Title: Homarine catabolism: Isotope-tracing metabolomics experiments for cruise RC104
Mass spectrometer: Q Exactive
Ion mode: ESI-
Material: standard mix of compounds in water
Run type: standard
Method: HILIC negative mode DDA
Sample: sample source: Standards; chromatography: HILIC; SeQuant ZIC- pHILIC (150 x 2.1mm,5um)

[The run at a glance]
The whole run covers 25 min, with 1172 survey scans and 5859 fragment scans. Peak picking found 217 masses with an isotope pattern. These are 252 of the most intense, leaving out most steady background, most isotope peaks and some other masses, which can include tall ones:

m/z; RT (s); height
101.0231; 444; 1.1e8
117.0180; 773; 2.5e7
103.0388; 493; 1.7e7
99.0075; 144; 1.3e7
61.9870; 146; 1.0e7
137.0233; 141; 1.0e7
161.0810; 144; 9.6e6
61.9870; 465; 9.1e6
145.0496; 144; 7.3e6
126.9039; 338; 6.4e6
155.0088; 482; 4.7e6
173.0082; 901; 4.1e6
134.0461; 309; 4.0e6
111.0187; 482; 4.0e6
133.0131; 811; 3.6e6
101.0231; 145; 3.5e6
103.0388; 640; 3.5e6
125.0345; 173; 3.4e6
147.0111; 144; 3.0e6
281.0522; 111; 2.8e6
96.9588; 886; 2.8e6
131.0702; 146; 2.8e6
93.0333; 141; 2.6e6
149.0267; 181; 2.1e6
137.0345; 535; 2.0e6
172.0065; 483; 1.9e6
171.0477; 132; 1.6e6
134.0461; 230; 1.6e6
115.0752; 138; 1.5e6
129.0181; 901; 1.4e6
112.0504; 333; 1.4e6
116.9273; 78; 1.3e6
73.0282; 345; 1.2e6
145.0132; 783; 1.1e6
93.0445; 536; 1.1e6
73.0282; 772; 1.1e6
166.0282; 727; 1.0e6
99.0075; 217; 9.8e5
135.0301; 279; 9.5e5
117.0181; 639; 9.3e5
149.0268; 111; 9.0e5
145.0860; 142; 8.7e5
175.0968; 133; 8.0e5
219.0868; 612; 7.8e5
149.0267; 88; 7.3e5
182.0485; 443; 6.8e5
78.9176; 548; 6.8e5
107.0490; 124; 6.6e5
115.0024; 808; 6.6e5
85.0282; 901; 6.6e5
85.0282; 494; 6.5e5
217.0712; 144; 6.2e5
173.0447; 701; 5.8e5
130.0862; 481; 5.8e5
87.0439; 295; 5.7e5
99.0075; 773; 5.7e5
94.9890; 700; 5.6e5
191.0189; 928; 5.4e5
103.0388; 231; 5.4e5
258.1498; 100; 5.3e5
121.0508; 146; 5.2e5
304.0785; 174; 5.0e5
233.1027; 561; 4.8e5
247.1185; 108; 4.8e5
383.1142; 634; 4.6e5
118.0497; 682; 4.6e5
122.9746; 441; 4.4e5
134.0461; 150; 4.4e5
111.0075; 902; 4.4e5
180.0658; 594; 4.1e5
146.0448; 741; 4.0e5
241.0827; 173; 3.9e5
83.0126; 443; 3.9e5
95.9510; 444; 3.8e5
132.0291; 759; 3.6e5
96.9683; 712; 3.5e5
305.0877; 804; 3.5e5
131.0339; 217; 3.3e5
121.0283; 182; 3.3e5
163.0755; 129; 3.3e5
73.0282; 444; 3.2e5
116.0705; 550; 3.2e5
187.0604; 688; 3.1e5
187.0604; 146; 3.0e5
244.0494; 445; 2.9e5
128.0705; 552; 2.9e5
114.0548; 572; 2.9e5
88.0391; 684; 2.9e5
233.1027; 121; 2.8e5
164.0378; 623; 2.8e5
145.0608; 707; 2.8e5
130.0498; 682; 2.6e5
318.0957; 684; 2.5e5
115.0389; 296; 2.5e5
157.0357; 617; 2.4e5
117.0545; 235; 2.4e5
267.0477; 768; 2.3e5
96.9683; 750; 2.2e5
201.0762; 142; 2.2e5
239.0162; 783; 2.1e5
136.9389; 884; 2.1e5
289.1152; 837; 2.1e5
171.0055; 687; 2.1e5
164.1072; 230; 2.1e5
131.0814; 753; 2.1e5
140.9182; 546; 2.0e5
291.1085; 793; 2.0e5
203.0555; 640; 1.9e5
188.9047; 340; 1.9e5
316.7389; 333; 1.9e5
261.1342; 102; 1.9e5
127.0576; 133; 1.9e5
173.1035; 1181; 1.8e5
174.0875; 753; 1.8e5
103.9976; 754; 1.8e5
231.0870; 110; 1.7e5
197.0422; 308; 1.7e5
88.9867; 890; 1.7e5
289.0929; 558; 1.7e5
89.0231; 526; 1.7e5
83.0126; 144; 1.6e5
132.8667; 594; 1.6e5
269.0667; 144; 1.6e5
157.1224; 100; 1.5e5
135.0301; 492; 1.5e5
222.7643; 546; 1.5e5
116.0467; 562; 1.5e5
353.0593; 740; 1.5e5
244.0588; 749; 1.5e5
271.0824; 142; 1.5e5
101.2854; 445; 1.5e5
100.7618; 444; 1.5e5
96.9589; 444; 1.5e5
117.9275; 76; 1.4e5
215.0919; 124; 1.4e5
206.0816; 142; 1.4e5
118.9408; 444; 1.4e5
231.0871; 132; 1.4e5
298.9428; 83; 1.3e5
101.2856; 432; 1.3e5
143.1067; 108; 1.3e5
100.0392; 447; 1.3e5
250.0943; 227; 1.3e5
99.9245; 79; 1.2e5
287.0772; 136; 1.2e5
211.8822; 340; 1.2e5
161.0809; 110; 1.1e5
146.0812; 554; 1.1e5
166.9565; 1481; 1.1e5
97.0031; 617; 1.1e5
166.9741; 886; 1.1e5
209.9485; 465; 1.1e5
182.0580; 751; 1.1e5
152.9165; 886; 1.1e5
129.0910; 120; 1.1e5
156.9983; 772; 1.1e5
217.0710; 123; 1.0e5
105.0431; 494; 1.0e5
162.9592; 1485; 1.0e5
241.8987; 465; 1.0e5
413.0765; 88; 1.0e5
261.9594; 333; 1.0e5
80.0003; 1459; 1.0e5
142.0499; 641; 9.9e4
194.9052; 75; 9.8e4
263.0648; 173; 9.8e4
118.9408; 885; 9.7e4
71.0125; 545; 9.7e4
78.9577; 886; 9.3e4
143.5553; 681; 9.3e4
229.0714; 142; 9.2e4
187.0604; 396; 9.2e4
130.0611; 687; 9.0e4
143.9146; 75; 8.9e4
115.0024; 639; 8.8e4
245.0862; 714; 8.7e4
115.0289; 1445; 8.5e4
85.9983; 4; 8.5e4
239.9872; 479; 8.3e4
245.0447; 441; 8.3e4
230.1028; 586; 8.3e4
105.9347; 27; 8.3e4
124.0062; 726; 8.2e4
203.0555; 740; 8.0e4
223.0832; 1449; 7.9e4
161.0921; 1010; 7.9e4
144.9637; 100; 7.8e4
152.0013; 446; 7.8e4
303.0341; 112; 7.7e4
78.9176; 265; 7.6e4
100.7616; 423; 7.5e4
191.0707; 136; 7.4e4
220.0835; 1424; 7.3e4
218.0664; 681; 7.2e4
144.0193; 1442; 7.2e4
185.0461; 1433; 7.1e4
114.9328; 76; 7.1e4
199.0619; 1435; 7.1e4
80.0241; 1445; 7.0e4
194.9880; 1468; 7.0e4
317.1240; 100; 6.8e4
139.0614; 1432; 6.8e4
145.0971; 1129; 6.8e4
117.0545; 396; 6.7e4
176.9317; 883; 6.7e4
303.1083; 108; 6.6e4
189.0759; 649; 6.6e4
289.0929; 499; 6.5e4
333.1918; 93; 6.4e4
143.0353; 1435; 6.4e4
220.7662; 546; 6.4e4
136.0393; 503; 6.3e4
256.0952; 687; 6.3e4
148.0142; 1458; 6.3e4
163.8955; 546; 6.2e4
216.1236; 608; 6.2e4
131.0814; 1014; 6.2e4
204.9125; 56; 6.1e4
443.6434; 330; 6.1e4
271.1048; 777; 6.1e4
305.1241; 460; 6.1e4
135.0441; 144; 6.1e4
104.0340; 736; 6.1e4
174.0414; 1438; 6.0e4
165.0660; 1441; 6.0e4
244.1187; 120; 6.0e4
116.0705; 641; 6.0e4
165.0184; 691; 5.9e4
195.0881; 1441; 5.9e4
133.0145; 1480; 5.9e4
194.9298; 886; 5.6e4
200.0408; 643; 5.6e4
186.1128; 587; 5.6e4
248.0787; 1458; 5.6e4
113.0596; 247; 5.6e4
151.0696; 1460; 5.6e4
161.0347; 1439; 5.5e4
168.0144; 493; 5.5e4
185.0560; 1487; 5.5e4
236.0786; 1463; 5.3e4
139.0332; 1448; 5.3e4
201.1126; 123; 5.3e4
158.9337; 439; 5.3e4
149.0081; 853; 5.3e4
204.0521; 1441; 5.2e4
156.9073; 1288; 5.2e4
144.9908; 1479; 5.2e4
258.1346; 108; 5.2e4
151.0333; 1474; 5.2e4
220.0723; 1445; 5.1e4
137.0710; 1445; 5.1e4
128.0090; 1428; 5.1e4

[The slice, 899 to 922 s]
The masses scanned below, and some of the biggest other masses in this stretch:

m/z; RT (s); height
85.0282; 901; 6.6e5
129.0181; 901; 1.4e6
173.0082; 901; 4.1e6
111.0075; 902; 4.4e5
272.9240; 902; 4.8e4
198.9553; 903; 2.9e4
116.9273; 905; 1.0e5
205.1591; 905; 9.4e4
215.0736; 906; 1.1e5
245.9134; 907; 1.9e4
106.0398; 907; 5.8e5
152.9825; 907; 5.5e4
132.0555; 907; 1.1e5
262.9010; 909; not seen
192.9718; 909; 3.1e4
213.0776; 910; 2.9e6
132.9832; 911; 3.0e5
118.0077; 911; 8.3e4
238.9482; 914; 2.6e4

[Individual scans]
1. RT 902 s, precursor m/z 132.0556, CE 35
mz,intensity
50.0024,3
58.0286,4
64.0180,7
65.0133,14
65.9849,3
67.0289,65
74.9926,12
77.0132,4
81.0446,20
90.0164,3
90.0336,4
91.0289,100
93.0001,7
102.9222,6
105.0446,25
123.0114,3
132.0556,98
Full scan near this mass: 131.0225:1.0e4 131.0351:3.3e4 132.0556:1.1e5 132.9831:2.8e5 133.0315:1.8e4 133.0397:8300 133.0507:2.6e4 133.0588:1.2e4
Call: Tentative composition C7H6N3-. This spectrum alone may not be enough to confirm it. (p = 0.61).
Peaks:
  64.0180: C4H2N- (C3H4N2 lost)
  65.0133: C3HN2- (C4H5N lost)
  67.0289: C3H3N2- (C4H3N lost)
  91.0289: C5H3N2- (C2H3N lost)
  105.0446: C6H5N2- (HCN lost)
  132.0556: precursor

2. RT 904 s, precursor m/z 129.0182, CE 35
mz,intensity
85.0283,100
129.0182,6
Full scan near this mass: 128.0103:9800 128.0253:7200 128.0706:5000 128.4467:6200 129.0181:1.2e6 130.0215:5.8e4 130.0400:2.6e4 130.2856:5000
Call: Tentative composition C5H5O4-. This ion alone may not settle the call. (p = 0.75).
Peaks:
  85.0283: C4H5O2- (CO2 lost)
  129.0182: precursor

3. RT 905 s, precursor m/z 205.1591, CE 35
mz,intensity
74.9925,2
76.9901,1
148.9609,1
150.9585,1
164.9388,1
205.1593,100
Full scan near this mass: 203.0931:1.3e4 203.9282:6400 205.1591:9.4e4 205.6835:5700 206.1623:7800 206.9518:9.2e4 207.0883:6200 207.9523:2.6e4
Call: Tentative composition C14H21O-. A better scan would help confirm this.

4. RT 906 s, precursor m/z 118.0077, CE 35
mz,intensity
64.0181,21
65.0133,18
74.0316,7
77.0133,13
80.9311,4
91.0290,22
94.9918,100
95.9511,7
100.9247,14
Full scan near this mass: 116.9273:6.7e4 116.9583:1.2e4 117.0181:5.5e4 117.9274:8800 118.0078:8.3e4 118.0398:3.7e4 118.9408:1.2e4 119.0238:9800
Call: No formula scored well. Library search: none.

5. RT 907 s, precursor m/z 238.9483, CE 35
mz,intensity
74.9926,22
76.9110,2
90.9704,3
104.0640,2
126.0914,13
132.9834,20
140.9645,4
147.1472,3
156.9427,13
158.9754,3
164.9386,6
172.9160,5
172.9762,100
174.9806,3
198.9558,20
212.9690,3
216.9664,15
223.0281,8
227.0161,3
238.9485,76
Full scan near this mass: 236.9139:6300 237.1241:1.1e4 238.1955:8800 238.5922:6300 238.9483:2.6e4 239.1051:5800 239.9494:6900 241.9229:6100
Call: Likely inorganic or metal-containing ion. (p = 0.80)

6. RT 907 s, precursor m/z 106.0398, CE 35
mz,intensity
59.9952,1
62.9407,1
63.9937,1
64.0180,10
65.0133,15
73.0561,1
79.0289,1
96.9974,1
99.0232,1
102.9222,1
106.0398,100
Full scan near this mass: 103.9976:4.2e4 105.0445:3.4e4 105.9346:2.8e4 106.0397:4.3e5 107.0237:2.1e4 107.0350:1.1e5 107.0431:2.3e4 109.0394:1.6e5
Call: Neutral losses: HCN to 79.0289. Low-mass fragments fit 79.0289 C4H3N2-. No formula scored well. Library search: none.

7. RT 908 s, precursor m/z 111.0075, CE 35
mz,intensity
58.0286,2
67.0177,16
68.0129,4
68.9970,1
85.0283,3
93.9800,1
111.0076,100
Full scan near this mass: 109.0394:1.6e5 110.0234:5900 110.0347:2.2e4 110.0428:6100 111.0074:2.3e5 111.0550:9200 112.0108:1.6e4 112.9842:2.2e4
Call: Ion C5H3O3-, likely [M-H]- of C5H4O3; structure open. (p = 0.86).
Peaks:
  67.0177: C4H3O- (CO2 lost)
  68.9970: C3HO2- (C2H2O lost)
  111.0076: precursor

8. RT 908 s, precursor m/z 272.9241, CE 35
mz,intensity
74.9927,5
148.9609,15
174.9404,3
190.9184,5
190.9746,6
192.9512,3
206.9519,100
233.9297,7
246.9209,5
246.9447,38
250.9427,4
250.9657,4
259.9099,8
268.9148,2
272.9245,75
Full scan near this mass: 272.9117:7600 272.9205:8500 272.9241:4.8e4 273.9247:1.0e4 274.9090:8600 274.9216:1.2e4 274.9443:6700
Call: Likely inorganic or metal-containing ion. (p = 0.80)

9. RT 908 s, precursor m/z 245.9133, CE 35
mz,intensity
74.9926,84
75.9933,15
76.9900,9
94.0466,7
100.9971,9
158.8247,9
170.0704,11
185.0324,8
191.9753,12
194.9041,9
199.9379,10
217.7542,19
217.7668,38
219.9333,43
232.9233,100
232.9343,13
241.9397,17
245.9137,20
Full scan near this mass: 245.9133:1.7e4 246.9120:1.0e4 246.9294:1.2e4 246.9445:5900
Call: Likely inorganic or metal-containing ion. (p = 0.80)

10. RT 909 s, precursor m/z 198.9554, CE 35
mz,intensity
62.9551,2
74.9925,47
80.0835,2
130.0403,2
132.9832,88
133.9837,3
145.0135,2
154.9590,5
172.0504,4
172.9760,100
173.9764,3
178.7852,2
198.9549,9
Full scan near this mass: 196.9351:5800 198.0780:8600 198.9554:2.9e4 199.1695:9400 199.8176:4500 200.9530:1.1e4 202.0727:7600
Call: Likely inorganic or metal-containing ion. (p = 0.80)

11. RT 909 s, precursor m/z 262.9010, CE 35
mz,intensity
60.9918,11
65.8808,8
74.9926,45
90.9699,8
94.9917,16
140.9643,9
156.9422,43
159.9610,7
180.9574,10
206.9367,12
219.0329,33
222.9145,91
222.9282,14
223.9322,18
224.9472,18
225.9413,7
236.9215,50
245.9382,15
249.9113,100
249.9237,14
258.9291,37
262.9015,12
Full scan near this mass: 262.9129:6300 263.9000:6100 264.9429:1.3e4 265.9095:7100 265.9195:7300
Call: Likely inorganic or metal-containing ion. (p = 0.80)

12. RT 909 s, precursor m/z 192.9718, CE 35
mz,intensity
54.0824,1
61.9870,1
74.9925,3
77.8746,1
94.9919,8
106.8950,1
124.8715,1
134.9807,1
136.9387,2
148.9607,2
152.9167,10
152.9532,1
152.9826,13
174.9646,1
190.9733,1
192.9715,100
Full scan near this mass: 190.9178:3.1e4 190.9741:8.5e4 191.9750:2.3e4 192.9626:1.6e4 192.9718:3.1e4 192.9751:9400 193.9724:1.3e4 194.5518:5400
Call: Likely inorganic or metal-containing ion. (p = 0.80)

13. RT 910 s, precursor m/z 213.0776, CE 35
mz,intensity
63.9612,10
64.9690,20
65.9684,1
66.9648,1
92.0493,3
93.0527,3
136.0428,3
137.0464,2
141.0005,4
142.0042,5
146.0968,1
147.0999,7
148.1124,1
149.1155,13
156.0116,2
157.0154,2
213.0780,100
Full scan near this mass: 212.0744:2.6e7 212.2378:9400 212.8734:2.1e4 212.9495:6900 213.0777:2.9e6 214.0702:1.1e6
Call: Low-mass fragments fit 148.1124 C10H14N-, 92.0493 C6H6N-. No formula scored well. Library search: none.

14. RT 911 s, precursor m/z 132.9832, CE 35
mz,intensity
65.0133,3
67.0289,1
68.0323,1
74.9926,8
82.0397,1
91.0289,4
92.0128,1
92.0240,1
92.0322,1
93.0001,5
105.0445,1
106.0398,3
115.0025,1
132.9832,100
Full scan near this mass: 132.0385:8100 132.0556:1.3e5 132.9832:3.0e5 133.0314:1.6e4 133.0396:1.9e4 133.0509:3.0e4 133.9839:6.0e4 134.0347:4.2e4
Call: No formula scored well. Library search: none.

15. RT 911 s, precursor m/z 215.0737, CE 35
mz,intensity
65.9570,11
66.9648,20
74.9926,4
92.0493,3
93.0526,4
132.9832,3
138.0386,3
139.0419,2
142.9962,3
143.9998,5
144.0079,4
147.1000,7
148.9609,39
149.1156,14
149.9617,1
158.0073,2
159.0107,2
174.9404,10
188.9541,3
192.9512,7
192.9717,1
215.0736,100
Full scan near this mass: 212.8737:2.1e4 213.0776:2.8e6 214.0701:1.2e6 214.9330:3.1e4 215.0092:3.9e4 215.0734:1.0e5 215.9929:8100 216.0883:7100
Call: No formula scored well. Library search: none.

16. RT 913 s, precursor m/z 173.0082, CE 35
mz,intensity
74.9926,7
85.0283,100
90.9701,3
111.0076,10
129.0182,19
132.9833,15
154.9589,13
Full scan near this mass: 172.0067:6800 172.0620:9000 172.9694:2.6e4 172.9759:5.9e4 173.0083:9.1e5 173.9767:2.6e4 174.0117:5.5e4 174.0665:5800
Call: [M-H]- of C6H6O6, probably Aconitic acid, O=C(O)C=C(CC(=O)O)C(=O)O. (p = 0.85).
Peaks:
  85.0283: C4H5O2- (C2O4 lost)
  111.0076: C5H3O3- (CH2O3 lost)
  129.0182: C5H5O4- (CO2 lost)
Ranked candidates for C6H6O6 [M-H]-:
  Aconitic acid, O=C(O)C=C(CC(=O)O)C(=O)O: 85%
  other: 15%

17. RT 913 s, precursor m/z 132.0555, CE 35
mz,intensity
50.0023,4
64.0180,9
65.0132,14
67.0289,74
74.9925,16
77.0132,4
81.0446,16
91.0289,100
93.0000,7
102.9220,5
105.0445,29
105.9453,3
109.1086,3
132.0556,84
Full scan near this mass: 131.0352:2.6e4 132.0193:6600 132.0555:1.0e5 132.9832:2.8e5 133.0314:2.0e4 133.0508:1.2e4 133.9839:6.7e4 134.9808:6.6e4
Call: Tentative composition C7H6N3-. This spectrum alone may not be enough to confirm it. (p = 0.66).
Peaks:
  50.0023: C3N- (C4H6N2 lost)
  64.0180: C4H2N- (C3H4N2 lost)
  65.0132: C3HN2- (C4H5N lost)
  67.0289: C3H3N2- (C4H3N lost)
  91.0289: C5H3N2- (C2H3N lost)
  105.0445: C6H5N2- (HCN lost)
  132.0556: precursor

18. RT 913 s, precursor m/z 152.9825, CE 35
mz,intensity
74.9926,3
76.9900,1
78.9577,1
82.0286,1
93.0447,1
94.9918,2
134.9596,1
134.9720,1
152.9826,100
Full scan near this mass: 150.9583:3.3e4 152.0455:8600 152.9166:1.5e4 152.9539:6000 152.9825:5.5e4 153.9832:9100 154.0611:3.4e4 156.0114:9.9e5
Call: No formula scored well. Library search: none.

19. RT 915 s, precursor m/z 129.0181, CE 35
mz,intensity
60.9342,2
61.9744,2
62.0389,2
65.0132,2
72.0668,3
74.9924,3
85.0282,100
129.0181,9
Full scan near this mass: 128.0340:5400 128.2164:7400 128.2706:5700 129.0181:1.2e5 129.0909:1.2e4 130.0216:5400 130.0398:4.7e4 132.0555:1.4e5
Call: Elutes with scan 16, which has this ion among its fragments, so it may be a piece formed before the scan. Without that clue: Neutral losses: CO2 to 85.0282. Low-mass fragments fit 85.0282 C4H5O2-. No formula scored well. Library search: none.

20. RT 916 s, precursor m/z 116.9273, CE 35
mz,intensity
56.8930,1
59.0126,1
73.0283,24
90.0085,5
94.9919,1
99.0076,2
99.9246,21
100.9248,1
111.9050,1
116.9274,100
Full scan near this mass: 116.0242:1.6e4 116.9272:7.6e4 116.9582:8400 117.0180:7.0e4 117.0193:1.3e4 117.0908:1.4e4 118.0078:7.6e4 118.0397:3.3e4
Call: No formula scored well. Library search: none. The spectrum may be mixed.

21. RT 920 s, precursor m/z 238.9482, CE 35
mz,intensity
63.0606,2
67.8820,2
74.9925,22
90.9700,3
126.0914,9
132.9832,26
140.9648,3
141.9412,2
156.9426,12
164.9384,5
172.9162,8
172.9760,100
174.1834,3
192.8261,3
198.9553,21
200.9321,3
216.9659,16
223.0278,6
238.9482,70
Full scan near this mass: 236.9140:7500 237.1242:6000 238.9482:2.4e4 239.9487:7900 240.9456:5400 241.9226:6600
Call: Likely inorganic or metal-containing ion. (p = 0.80)

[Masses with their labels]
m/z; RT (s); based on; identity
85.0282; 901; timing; probably an in-source fragment of the molecule that gives 173.0082 (likely Aconitic acid)
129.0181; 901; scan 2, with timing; C5H5O4-, probably an in-source fragment of the molecule that gives 173.0082 (likely Aconitic acid)
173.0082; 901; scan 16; likely Aconitic acid, C6H6O6 [M-H]-
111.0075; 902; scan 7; probably C5H4O3 [M-H]-
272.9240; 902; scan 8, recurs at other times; probably an inorganic or metal-containing ion (perhaps background, or a peak's tail)
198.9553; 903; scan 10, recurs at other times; probably an inorganic or metal-containing ion (perhaps background, or a peak's tail)
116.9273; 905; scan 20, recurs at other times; unknown (perhaps background, or a peak's tail)
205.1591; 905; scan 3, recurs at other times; tentatively C14H21O- (perhaps background, or a peak's tail)
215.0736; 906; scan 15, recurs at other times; unknown (perhaps background, or a peak's tail)
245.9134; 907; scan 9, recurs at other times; probably an inorganic or metal-containing ion (perhaps background, or a peak's tail)
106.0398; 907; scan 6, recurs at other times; unknown (perhaps background, or a peak's tail)
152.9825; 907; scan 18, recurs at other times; unknown (perhaps background, or a peak's tail)
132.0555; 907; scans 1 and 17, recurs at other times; tentatively C7H6N3- (perhaps background, or a peak's tail)
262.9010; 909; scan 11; probably an inorganic or metal-containing ion (not in the survey scan, so doubtful)
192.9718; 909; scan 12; probably an inorganic or metal-containing ion
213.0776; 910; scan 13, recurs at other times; unknown (perhaps background, or a peak's tail)
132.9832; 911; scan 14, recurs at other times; unknown (perhaps background, or a peak's tail)
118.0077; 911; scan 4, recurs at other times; unknown (perhaps background, or a peak's tail)
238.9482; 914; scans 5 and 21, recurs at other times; probably an inorganic or metal-containing ion (perhaps background, or a peak's tail)

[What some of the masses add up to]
- At 901 s, 3 masses probably come from one molecule, likely Aconitic acid (C6H6O6): 173.0082 [M-H]-, 85.0282 fragment and 129.0181 fragment.